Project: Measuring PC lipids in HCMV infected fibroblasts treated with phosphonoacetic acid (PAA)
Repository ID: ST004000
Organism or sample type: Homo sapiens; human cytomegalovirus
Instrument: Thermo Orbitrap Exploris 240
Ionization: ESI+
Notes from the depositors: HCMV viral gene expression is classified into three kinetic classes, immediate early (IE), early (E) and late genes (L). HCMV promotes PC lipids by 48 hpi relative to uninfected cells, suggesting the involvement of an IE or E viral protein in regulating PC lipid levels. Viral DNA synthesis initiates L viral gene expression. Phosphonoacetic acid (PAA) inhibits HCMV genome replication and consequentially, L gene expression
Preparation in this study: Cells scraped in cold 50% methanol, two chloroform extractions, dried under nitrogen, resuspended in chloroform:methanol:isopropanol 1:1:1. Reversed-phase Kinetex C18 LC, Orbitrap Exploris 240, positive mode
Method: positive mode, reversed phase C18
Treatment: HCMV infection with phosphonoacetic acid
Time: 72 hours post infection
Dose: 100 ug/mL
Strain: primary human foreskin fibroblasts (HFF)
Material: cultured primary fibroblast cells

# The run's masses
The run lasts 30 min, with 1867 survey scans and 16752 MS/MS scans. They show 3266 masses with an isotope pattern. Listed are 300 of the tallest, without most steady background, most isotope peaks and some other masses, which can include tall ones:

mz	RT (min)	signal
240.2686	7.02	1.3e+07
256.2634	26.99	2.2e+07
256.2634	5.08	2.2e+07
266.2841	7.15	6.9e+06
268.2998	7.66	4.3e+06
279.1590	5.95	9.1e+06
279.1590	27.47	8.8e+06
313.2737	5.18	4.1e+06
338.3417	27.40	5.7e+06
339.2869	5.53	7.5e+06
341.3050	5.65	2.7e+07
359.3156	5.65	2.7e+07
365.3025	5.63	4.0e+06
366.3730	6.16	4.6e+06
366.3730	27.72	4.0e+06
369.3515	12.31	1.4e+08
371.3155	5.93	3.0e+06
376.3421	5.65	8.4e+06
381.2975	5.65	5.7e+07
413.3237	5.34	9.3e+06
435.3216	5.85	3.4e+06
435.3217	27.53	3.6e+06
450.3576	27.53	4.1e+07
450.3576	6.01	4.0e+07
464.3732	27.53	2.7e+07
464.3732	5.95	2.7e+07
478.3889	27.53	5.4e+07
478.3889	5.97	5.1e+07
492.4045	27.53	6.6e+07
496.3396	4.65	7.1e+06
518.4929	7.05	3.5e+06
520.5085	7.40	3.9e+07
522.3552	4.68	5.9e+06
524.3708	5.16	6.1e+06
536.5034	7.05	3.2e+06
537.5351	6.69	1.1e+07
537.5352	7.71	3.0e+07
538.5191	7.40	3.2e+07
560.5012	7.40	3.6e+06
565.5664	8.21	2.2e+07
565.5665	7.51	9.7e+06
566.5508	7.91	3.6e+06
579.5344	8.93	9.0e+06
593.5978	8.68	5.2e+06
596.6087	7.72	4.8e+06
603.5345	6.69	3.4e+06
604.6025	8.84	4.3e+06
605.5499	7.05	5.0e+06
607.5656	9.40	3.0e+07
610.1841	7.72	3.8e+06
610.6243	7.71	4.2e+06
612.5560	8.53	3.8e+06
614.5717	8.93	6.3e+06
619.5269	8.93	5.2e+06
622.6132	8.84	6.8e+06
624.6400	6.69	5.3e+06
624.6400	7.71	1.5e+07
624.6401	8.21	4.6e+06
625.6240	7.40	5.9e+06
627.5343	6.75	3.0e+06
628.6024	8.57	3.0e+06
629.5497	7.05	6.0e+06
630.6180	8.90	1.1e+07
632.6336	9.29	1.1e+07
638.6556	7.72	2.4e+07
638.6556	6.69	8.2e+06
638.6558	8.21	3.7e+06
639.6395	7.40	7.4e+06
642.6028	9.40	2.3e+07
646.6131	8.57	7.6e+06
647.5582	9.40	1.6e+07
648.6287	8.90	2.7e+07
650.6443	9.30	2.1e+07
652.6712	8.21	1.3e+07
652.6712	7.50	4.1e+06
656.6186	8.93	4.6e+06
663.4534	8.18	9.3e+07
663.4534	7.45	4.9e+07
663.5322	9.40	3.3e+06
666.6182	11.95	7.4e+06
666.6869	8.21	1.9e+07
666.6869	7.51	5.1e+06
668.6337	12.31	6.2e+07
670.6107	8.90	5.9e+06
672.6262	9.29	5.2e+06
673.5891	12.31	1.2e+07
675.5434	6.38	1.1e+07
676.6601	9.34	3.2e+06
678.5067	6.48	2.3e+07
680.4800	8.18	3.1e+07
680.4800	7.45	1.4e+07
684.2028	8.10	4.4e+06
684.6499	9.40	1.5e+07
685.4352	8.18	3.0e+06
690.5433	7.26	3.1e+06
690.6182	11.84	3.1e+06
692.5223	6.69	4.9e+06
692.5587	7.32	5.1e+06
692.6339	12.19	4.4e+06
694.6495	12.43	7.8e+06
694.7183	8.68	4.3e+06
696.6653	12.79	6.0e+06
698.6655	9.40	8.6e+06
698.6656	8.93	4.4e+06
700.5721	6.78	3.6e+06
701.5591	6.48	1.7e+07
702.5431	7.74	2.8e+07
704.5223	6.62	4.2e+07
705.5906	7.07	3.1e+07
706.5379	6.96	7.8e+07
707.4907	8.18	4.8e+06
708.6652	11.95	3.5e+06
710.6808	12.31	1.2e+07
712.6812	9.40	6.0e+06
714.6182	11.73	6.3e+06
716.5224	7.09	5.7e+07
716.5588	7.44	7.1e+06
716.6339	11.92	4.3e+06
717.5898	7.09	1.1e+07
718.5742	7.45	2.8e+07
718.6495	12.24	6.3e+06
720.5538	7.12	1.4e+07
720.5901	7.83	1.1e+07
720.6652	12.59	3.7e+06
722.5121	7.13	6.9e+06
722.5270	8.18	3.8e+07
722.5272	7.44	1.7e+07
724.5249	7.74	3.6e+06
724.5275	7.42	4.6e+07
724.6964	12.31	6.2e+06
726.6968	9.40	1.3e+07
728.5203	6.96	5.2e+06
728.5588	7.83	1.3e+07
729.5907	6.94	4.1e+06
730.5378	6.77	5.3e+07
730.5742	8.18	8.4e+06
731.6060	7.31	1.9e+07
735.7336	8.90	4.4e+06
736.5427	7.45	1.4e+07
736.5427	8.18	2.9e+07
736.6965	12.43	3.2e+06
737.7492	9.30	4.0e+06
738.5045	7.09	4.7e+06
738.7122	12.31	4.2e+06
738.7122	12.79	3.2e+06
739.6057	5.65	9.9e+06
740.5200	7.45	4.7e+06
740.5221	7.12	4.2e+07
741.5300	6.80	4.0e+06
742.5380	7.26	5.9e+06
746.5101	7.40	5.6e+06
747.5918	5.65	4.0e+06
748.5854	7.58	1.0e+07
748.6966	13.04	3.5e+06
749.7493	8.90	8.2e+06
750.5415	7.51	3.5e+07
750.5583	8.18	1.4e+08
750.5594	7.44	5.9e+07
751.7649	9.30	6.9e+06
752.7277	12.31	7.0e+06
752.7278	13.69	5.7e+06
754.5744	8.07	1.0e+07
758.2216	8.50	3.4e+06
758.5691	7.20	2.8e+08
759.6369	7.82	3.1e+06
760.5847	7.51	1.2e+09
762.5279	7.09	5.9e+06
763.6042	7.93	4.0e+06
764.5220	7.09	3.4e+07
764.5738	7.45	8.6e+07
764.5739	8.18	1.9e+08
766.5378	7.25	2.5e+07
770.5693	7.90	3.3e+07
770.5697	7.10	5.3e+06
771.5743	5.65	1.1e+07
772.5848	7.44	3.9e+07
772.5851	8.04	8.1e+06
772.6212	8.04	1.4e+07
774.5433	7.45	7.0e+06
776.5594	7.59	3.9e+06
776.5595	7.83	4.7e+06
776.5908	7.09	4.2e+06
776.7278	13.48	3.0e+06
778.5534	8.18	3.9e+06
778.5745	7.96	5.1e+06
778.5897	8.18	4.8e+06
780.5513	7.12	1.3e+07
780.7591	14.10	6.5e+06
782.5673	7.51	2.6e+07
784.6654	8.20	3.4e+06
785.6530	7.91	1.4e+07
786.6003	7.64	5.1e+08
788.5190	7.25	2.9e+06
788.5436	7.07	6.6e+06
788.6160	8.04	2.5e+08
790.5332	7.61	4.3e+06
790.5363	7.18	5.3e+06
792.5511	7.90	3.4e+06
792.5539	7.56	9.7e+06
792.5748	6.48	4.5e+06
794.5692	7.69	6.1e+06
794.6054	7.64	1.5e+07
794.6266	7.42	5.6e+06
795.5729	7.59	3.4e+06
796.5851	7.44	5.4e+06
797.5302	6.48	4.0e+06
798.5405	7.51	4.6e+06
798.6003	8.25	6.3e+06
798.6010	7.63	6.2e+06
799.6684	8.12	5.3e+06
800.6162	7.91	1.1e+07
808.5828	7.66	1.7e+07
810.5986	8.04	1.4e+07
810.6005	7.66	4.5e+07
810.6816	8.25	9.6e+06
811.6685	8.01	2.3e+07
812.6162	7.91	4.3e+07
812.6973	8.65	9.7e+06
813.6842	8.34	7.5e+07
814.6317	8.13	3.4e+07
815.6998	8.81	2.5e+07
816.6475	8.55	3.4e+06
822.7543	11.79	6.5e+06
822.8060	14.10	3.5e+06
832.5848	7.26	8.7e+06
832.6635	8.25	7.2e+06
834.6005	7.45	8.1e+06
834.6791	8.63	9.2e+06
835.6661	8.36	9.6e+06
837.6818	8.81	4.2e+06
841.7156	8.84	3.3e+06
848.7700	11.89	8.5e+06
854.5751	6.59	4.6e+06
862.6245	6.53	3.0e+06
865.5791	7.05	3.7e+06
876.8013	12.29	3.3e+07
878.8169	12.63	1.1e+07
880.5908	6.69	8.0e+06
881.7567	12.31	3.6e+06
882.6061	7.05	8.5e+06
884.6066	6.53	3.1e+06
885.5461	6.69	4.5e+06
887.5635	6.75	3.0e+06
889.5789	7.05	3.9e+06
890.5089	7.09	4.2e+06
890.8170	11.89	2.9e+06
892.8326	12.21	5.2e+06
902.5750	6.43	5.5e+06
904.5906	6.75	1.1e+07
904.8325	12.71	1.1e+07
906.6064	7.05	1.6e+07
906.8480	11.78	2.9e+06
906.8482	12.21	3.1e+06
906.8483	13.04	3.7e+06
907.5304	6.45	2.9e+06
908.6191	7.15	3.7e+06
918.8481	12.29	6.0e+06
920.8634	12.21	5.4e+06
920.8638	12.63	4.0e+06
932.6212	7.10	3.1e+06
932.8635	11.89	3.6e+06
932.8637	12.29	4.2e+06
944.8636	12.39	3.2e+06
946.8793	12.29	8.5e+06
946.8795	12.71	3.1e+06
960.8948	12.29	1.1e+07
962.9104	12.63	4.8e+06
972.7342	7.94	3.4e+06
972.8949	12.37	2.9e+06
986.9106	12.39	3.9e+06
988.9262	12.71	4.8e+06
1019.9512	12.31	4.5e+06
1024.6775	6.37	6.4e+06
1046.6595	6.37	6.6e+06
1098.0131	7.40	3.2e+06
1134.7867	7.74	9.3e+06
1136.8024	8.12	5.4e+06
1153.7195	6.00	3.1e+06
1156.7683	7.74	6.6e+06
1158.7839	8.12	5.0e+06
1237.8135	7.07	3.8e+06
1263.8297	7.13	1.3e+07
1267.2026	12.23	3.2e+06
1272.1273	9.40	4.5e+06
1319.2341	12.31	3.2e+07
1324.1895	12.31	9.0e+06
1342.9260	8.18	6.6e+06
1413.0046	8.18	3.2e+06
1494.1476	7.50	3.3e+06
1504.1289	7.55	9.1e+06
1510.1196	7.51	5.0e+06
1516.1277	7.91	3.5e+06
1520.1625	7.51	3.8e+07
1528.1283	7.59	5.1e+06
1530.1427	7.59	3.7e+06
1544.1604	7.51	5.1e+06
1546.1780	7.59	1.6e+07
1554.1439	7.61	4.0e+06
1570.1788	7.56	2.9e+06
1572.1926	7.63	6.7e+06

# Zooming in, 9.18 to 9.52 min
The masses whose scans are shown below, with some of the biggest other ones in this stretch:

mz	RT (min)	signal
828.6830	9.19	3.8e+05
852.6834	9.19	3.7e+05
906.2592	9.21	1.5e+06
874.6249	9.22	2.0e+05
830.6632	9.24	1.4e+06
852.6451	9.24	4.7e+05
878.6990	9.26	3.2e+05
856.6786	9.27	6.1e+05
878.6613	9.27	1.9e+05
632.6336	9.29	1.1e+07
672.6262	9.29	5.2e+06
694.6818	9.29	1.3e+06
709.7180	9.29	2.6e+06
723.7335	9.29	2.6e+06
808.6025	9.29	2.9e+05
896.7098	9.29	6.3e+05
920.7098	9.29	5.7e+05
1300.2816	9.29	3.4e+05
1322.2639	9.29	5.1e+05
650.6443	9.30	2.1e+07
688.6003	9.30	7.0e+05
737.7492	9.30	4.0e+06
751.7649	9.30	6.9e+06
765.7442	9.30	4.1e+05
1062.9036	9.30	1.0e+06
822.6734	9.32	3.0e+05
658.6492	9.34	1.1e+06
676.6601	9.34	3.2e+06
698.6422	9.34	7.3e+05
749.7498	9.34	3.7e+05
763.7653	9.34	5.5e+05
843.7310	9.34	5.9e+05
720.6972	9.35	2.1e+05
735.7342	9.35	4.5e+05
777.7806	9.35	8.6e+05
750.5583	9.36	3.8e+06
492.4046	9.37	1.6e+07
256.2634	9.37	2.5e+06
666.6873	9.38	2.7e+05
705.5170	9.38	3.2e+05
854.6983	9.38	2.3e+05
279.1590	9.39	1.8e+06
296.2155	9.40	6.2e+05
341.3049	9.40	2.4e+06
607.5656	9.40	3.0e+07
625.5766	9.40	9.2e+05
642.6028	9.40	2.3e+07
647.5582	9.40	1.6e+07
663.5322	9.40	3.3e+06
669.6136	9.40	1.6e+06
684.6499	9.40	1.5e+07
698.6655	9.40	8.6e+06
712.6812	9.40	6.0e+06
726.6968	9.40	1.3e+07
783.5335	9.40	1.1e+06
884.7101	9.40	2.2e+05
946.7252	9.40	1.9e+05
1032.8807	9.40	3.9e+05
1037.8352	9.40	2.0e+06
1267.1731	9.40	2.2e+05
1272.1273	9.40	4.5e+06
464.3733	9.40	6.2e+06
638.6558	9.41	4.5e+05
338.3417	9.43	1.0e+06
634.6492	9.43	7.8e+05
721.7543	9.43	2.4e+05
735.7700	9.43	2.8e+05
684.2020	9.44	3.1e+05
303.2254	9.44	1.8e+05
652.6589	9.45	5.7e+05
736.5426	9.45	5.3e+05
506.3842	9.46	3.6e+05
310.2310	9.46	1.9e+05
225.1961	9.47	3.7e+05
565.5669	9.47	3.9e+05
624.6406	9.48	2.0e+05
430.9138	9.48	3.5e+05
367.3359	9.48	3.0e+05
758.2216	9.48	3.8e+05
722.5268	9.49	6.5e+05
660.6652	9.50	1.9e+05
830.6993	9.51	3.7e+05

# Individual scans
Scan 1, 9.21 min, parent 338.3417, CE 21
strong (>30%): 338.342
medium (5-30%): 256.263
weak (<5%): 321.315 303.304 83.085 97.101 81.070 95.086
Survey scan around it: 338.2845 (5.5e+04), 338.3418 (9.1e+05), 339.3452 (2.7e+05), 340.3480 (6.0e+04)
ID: C22H44NO+; most likely C22H43NO as [M+H]+. No structure assigned. (p = 0.75).
Assigned peaks:
  81.070 C6H9+
  83.085 C6H11+
  95.086 C7H11+
  97.101 C7H13+
  256.263 C16H34NO+
  303.304 C22H39+
  321.315 C22H41O+
  338.342 C22H44NO+ precursor
Chance of each structure for C22H43NO [M+H]+:
  N-cyclohexylhexadecanamide, CCCCCCCCCCCCCCCC(=O)NC1CCCCC1 (0.11)
  none of these (0.89)

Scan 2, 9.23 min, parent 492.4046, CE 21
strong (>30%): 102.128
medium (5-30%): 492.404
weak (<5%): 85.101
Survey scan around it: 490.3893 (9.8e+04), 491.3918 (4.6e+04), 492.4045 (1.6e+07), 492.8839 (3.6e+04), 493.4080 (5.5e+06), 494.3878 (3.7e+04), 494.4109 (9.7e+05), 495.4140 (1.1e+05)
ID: [M+H]+ of C30H53NO4; best candidate, uncertain: CCCCCCNC(=O)CCC(C)C1CCC2C3C(O)CC4CC(O)CCC4(C)C3CC(O)C12C. (p = 0.51).
Assigned peaks:
  85.101 C6H13+
  102.128 C6H16N+
  492.404 C30H54NO4+ precursor
Chance of each structure for C30H53NO4 [M+H]+:
  CCCCCCNC(=O)CCC(C)C1CCC2C3C(O)CC4CC(O)CCC4(C)C3CC(O)C12C (0.51)
  CCCCCCNC(=O)CCC(C)C1CCC2C3C(O)C(O)C4CC(O)CCC4(C)C3CCC12C (in silico) (0.04)
  none of these (0.45)

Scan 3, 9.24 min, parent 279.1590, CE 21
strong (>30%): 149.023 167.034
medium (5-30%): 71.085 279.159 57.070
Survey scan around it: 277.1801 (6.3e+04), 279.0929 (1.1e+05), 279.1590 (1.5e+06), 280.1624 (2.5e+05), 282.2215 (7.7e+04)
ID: [M+H]+ of C16H22O4; best candidate, uncertain: MEHP, CCCCC(CC)COC(=O)c1ccccc1C(=O)O. (p = 0.67). Class: Benzene and substituted derivatives.
Assigned peaks:
  57.070 C4H9+
  71.085 C5H11+
  149.023 C8H5O3+
  167.034 C8H7O4+
  279.159 C16H23O4+ precursor
Chance of each structure for C16H22O4 [M+H]+:
  MEHP, CCCCC(CC)COC(=O)c1ccccc1C(=O)O (0.67)
  Octyl hydrogen phthalate, CCCCCCCCOC(=O)c1ccccc1C(=O)O (0.04)
  none of these (0.29)

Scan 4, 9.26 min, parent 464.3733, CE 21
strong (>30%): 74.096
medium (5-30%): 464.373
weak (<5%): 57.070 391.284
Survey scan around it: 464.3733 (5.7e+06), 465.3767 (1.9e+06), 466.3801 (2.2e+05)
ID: Tentative composition C28H50NO4+. (p = 0.78).
Assigned peaks:
  74.096 C4H12N+
  464.373 C28H50NO4+ precursor

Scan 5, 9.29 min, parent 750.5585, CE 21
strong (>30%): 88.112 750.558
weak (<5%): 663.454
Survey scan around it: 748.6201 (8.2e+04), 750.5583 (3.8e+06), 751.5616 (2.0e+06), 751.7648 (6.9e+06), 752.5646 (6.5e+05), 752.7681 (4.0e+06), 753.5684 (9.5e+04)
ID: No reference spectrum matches. Tentative formulas, best first: C47H77NO4P+, score 0.36.

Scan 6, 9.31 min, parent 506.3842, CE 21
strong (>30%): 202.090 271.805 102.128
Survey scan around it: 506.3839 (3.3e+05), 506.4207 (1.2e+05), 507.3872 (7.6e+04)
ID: Tentative composition C30H52NO5+. This scan alone may not settle the call. Much of the strong signal is not assigned to this ion.

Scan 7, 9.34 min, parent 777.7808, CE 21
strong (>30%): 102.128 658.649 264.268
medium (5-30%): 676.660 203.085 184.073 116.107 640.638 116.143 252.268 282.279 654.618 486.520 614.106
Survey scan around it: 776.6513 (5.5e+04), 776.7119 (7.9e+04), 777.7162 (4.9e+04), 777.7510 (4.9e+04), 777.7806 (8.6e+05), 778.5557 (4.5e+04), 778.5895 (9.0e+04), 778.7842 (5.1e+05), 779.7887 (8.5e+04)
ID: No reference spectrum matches. No confident formula.

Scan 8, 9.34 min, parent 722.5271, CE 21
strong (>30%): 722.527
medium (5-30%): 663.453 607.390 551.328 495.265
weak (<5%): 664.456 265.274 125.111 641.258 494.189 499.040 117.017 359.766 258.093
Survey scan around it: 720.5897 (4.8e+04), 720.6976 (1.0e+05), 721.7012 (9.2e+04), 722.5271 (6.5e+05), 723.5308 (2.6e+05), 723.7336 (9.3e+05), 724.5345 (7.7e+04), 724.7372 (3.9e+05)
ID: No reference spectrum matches. No confident formula. Losses from the precursor: C3H9N to 663.453.

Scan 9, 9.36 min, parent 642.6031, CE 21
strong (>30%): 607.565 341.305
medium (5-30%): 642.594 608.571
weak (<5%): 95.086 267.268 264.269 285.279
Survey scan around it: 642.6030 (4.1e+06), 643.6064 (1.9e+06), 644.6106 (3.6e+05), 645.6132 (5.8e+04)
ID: The fragments point to diacylglycerol: DG 18:0_18:0, C39H76O5, [M+NH4]+. Branching and the place of the chain on the backbone are not determined.
Assigned peaks:
  341.305 C21H41O3+
  607.565 C39H75O4+

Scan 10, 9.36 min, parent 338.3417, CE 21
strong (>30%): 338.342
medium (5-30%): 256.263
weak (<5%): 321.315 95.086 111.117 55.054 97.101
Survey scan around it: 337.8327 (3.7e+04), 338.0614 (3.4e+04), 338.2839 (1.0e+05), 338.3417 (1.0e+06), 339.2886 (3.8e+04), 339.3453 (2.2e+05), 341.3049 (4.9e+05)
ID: C22H44NO+; most likely C22H43NO as [M+H]+. No structure assigned. (p = 0.74).
Assigned peaks:
  55.054 C4H7+
  95.086 C7H11+
  97.101 C7H13+
  111.117 C8H15+
  256.263 C16H34NO+
  321.315 C22H41O+
  338.342 C22H44NO+ precursor
Chance of each structure for C22H43NO [M+H]+:
  N-cyclohexylhexadecanamide, CCCCCCCCCCCCCCCC(=O)NC1CCCCC1 (0.11)
  none of these (0.89)

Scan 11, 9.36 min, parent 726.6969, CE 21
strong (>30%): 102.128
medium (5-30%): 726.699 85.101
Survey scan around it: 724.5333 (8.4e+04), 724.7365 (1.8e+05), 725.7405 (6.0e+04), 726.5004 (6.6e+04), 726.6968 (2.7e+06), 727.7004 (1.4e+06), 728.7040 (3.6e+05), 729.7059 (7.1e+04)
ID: Tentative composition C45H92NO5+. (p = 0.68).
Assigned peaks:
  85.101 C6H13+
  726.699 C45H92NO5+ precursor

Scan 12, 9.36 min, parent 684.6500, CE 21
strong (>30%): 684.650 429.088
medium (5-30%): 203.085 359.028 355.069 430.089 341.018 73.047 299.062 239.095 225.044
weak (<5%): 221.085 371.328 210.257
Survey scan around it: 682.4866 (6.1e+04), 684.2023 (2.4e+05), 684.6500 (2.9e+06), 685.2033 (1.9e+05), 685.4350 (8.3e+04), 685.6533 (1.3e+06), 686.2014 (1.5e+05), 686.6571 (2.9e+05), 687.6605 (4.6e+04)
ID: Tentative composition C42H86NO5+. This scan alone may not settle the call.

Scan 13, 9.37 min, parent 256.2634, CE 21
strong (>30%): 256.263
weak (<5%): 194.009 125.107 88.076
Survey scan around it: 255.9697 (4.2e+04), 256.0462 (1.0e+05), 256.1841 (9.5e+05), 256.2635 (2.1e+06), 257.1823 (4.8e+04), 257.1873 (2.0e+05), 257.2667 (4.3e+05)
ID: Ion formula C16H34NO+; adduct and structure open. May be an in-source fragment.

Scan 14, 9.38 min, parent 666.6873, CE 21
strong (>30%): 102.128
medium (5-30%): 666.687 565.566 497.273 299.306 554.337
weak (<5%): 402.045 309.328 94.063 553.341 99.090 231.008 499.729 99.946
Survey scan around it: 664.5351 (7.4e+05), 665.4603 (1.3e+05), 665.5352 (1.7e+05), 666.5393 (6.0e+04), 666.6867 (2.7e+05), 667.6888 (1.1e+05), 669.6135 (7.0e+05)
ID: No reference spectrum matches. Tentative formulas, best first: C42H88N3O2+, score 0.13.

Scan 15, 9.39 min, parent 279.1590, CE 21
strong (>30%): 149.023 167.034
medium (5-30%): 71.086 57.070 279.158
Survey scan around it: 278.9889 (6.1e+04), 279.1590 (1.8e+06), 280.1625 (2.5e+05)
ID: [M+H]+ of C16H22O4; best candidate, uncertain: MEHP, CCCCC(CC)COC(=O)c1ccccc1C(=O)O. (p = 0.67). Class: Benzene and substituted derivatives.
Assigned peaks:
  57.070 C4H9+
  71.086 C5H11+
  149.023 C8H5O3+
  167.034 C8H7O4+
  279.158 C16H23O4+ precursor
Chance of each structure for C16H22O4 [M+H]+:
  MEHP, CCCCC(CC)COC(=O)c1ccccc1C(=O)O (0.67)
  Octyl hydrogen phthalate, CCCCCCCCOC(=O)c1ccccc1C(=O)O (0.04)
  none of these (0.29)

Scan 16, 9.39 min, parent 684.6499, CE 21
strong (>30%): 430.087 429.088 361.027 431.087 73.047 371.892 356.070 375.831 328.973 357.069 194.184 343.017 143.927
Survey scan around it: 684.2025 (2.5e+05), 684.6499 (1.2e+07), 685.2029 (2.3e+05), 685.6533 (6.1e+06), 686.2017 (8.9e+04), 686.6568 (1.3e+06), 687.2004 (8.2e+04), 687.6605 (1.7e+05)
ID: Tentative composition C42H86NO5+. This scan alone may not settle the call. Much of the strong signal is not assigned to this ion.

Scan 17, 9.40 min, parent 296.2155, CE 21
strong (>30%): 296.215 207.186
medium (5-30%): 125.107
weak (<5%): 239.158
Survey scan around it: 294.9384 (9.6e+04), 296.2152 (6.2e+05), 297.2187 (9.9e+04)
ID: Tentative composition C16H30N3S+. (p = 0.52).
Assigned peaks:
  125.107 C7H13N2+
  207.186 C13H23N2+
  296.215 C16H30N3S+ precursor

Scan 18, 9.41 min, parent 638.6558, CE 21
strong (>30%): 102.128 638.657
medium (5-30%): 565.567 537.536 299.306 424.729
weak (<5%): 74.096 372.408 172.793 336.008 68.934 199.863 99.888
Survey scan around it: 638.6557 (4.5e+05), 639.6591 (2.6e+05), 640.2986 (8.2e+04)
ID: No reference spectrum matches. Tentative formulas, best first: C40H84N3O2+, score 0.48.

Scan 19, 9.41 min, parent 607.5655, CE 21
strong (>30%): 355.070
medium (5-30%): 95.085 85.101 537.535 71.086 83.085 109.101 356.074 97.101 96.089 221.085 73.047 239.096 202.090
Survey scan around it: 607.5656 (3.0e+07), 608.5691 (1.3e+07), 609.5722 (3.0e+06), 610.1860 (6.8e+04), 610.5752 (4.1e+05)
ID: Comes out with scan 9, whose fragments include this mass, so it may be a piece broken off in the ion source. From this scan alone: Ion formula C39H75O4+; adduct and structure open. This scan alone may not settle the call. Much of the strong signal is not assigned to this ion.

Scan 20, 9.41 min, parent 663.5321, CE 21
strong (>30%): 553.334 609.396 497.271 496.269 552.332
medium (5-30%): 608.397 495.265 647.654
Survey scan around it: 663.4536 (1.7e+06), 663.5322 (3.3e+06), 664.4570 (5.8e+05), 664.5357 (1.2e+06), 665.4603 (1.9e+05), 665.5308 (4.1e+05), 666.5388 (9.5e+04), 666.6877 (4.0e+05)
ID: Appears at about the same time as scan 9, and the two masses fit one molecule, C39H76O5, as [M+NH4]+ there and [M+K]+ here. That would make the ion C39H76KO5+.

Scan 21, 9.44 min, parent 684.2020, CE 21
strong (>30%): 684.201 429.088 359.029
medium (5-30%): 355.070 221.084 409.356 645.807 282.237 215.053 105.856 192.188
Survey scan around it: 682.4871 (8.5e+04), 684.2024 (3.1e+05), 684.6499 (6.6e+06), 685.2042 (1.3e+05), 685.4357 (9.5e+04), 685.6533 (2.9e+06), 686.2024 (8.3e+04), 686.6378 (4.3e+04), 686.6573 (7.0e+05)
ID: Likely siloxane background ion. This scan alone may not settle the call. (p = 0.93) The spectrum may be mixed.

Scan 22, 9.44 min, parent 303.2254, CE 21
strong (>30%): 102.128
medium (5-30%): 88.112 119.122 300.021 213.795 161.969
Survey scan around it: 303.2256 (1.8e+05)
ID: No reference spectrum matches. No confident formula.

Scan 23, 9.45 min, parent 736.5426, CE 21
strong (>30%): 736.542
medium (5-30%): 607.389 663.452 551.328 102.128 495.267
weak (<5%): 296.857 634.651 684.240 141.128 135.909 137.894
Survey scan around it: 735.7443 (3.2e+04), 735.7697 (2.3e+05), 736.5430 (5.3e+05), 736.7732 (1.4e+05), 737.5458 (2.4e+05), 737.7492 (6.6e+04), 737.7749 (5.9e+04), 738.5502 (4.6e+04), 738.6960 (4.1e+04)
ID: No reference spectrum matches. Tentative formulas, best first: C46H75NO4P+, score 0.48.

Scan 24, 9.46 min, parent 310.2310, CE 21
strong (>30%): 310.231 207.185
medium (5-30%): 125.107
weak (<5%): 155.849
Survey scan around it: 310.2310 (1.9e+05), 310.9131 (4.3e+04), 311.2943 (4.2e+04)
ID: C17H32N3S+; most likely C17H31N3S as [M+H]+. No structure assigned. (p = 0.70).
Assigned peaks:
  125.107 C7H13N2+
  207.185 C13H23N2+
  310.231 C17H32N3S+ precursor
Chance of each structure for C17H31N3S [M+H]+:
  N,N'-dicyclohexylthiomorpholine-4-carboximidamide, C1CCC(N=C(NC2CCCCC2)N2CCSCC2)CC1 (0.14)
  none of these (0.86)

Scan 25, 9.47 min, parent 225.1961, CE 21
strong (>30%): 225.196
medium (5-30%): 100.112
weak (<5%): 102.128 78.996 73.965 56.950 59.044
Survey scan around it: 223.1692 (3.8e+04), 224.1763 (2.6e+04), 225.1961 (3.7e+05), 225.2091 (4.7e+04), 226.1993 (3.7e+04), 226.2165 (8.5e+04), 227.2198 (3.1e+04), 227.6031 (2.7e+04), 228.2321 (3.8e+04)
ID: [M+H]+ of C13H24N2O; best candidate, uncertain: Dicyclohexylurea, O=C(NC1CCCCC1)NC1CCCCC1. (p = 0.52).
Assigned peaks:
  100.112 C6H14N+
  102.128 C6H16N+
  225.196 C13H25N2O+ precursor
Chance of each structure for C13H24N2O [M+H]+:
  Dicyclohexylurea, O=C(NC1CCCCC1)NC1CCCCC1 (0.52)
  none of these (0.48)

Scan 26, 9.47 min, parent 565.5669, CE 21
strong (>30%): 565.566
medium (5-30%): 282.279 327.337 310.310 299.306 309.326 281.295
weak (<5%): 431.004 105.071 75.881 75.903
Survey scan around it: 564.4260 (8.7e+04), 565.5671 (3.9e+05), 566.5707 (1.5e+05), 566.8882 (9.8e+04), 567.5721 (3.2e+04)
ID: Likely N-[2-(hexadecanoylamino)ethyl]octadecanamide, CCCCCCCCCCCCCCCCCC(=O)NCCNC(=O)CCCCCCCCCCCCCCC or a close isomer (C36H72N2O2, [M+H]+). (p = 0.73). Class: Fatty Acyls.
Assigned peaks:
  105.071 C8H9+
  281.295 C18H37N2+
  282.279 C18H36NO+
  299.306 C18H39N2O+
  309.326 C20H41N2+
  310.310 C20H40NO+
  327.337 C20H43N2O+
  565.566 C36H73N2O2+ precursor

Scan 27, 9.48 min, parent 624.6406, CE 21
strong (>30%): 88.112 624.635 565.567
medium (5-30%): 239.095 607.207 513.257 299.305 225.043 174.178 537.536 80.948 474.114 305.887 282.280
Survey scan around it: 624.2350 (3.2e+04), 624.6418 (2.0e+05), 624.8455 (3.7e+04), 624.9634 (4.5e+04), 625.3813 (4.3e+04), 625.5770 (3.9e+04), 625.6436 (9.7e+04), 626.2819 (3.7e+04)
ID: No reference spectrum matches. No confident formula. Losses from the precursor: C3H9N to 565.567.

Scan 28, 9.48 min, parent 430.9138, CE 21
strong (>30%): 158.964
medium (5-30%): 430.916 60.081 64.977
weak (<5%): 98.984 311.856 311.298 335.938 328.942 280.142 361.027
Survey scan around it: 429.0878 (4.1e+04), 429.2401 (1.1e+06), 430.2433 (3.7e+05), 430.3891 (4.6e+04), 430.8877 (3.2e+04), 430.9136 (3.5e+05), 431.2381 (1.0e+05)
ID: Likely salt cluster ion. This scan alone may not settle the call. (p = 0.78) The spectrum may be mixed.

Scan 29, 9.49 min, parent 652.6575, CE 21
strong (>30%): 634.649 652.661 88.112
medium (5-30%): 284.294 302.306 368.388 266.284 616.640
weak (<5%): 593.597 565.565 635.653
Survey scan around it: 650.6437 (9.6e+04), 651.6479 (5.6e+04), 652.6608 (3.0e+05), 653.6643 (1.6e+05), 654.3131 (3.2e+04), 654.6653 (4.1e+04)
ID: Likely the lipid Cer 42:0;O2 (C42H85NO3, [M+H]+). (p = 0.74).
Assigned peaks:
  88.112 C5H14N+
  266.284 C18H36N+
  284.294 C18H38NO+
  302.306 C18H40NO2+
  368.388 C24H50NO+
  616.640 C42H82NO+
  634.649 C42H84NO2+
  652.661 C42H86NO3+ precursor

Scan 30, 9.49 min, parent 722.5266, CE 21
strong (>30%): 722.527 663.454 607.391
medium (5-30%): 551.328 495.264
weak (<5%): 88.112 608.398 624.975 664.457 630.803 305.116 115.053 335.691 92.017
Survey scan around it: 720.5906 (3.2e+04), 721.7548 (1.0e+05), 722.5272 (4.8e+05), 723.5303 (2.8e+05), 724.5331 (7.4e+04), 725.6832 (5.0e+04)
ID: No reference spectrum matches. No confident formula. Losses from the precursor: C3H9N to 663.454.

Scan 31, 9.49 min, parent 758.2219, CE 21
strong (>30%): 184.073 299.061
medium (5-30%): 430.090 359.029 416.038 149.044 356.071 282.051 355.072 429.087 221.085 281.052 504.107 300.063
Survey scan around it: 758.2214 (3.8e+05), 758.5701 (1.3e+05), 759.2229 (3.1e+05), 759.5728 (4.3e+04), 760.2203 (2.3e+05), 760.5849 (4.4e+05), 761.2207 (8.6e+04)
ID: Likely siloxane background ion. (p = 0.95)

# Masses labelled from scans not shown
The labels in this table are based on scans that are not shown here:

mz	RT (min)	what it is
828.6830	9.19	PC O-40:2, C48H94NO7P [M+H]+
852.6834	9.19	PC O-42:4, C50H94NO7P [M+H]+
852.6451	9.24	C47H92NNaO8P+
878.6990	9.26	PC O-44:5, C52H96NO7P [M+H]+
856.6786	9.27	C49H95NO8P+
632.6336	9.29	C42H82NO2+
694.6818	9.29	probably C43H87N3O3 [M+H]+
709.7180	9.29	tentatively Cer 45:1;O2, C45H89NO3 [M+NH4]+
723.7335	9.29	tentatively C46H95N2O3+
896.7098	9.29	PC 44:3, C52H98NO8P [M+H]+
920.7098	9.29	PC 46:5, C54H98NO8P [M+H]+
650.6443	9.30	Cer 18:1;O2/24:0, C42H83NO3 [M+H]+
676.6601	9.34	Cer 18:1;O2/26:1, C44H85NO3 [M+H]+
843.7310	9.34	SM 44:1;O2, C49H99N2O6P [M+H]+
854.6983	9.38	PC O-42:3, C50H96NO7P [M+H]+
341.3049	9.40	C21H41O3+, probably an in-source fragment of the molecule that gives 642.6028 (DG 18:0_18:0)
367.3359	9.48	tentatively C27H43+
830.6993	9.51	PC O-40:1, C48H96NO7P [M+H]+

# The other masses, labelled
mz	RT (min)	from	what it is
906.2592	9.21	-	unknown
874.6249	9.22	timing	probably [M+2Na-H]+ of the molecule that gives 852.6451 (C47H92NO8P)
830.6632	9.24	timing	probably [M+H]+ of the molecule that gives 852.6451 (C47H92NO8P)
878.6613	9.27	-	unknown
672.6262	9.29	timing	probably [M+Na]+ of the molecule that gives 650.6443 (Cer 18:1;O2/24:0)
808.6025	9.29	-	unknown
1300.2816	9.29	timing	probably [2M+H]+ of the molecule that gives 650.6443 (Cer 18:1;O2/24:0)
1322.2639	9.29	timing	probably [2M+Na]+ of the molecule that gives 650.6443 (Cer 18:1;O2/24:0)
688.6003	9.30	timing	probably [M+K]+ of the molecule that gives 650.6443 (Cer 18:1;O2/24:0)
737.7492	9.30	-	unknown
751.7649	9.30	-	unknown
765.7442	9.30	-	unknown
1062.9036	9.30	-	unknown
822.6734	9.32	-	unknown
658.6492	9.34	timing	probably [M+H-H2O]+ of the molecule that gives 676.6601 (Cer 18:1;O2/26:1)
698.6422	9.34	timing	probably [M+Na]+ of the molecule that gives 676.6601 (Cer 18:1;O2/26:1)
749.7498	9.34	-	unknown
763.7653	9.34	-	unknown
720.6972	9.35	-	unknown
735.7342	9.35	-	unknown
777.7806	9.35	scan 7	unknown
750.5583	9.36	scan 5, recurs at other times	unknown (perhaps background, or a peak's tail)
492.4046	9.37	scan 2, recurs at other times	tentatively CCCCCCNC(=O)CCC(C)C1CCC2C3C(O)CC4CC(O)CCC4(C)C3CC(O)C12C, C30H53NO4 [M+H]+ (perhaps background, or a peak's tail)
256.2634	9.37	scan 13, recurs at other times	probably C16H34NO+ (perhaps background, or a peak's tail)
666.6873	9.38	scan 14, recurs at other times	unknown (perhaps background, or a peak's tail)
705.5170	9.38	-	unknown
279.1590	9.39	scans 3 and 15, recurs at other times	tentatively MEHP, C16H22O4 [M+H]+, usually a lab contaminant (perhaps background, or a peak's tail)
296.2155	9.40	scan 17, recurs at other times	tentatively C16H30N3S+ (perhaps background, or a peak's tail)
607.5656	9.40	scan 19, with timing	C39H75O4+, probably an in-source fragment of the molecule that gives 642.6028 (DG 18:0_18:0)
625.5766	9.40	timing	probably [M+H]+ of the molecule that gives 642.6028 (DG 18:0_18:0)
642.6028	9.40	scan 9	DG 18:0_18:0, C39H76O5 [M+NH4]+
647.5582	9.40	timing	probably [M+Na]+ of the molecule that gives 642.6028 (DG 18:0_18:0)
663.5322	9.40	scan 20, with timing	probably [M+K]+ of the molecule that gives 642.6028 (DG 18:0_18:0)
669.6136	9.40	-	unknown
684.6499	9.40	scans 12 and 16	tentatively C42H86NO5+
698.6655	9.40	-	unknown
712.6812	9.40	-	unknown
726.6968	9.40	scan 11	tentatively C45H92NO5+
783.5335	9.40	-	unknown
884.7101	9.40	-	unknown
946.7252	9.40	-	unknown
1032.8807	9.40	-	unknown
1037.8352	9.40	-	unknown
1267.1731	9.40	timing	probably [2M+NH4]+ of the molecule that gives 642.6028 (DG 18:0_18:0)
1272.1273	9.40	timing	probably [2M+Na]+ of the molecule that gives 642.6028 (DG 18:0_18:0)
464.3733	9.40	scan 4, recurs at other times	tentatively C28H50NO4+ (perhaps background, or a peak's tail)
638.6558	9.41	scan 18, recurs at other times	unknown (perhaps background, or a peak's tail)
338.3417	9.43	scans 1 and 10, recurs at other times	probably C22H43NO [M+H]+ (perhaps background, or a peak's tail)
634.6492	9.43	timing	probably [M+H-H2O]+ of the molecule that gives 652.6589 (likely Cer 42:0;O2)
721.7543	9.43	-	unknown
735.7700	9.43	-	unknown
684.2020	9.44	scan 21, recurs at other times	probably a siloxane background ion (perhaps background, or a peak's tail)
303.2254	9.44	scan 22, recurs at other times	unknown (perhaps background, or a peak's tail)
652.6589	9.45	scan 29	likely Cer 42:0;O2, C42H85NO3 [M+H]+
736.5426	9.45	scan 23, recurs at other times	unknown (perhaps background, or a peak's tail)
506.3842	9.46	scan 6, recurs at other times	tentatively C30H52NO5+ (the spectrum may be mixed) (perhaps background, or a peak's tail)
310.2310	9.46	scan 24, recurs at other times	probably C17H31N3S [M+H]+ (perhaps background, or a peak's tail)
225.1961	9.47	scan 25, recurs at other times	tentatively Dicyclohexylurea, C13H24N2O [M+H]+, usually a lab contaminant (perhaps background, or a peak's tail)
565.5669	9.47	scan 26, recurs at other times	likely N-[2-(hexadecanoylamino)ethyl]octadecanamide or an isomer, C36H72N2O2 [M+H]+, usually a lab contaminant (perhaps background, or a peak's tail)
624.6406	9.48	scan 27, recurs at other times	unknown (perhaps background, or a peak's tail)
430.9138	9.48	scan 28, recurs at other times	probably a salt cluster ion (perhaps background, or a peak's tail)
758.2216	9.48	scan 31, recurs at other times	probably a siloxane background ion (perhaps background, or a peak's tail)
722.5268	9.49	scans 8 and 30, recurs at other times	unknown (perhaps background, or a peak's tail)
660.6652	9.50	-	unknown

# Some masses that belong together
- At 9.24 min, 3 masses probably come from one molecule, C47H92NO8P: 852.6451 [M+Na]+, 830.6632 [M+H]+ and 874.6249 [M+2Na-H]+.
- At 9.30 min, 5 masses probably come from one molecule, Cer 18:1;O2/24:0 (C42H83NO3): 650.6443 [M+H]+, 672.6262 [M+Na]+, 688.6003 [M+K]+, 1300.2816 [2M+H]+ and 1322.2639 [2M+Na]+.
- At 9.34 min, 3 masses probably come from one molecule, Cer 18:1;O2/26:1 (C44H85NO3): 676.6601 [M+H]+, 698.6422 [M+Na]+ and 658.6492 [M+H-H2O]+.
- At 9.40 min, 8 masses probably come from one molecule, DG 18:0_18:0 (C39H76O5): 642.6028 [M+NH4]+, 625.5766 [M+H]+, 647.5582 [M+Na]+, 663.5322 [M+K]+, 1272.1273 [2M+Na]+, 1267.1731 [2M+NH4]+, 341.3049 fragment and 607.5656 fragment.
- At 9.45 min, 2 masses probably come from one molecule, likely Cer 42:0;O2 (C42H85NO3): 652.6589 [M+H]+ and 634.6492 [M+H-H2O]+.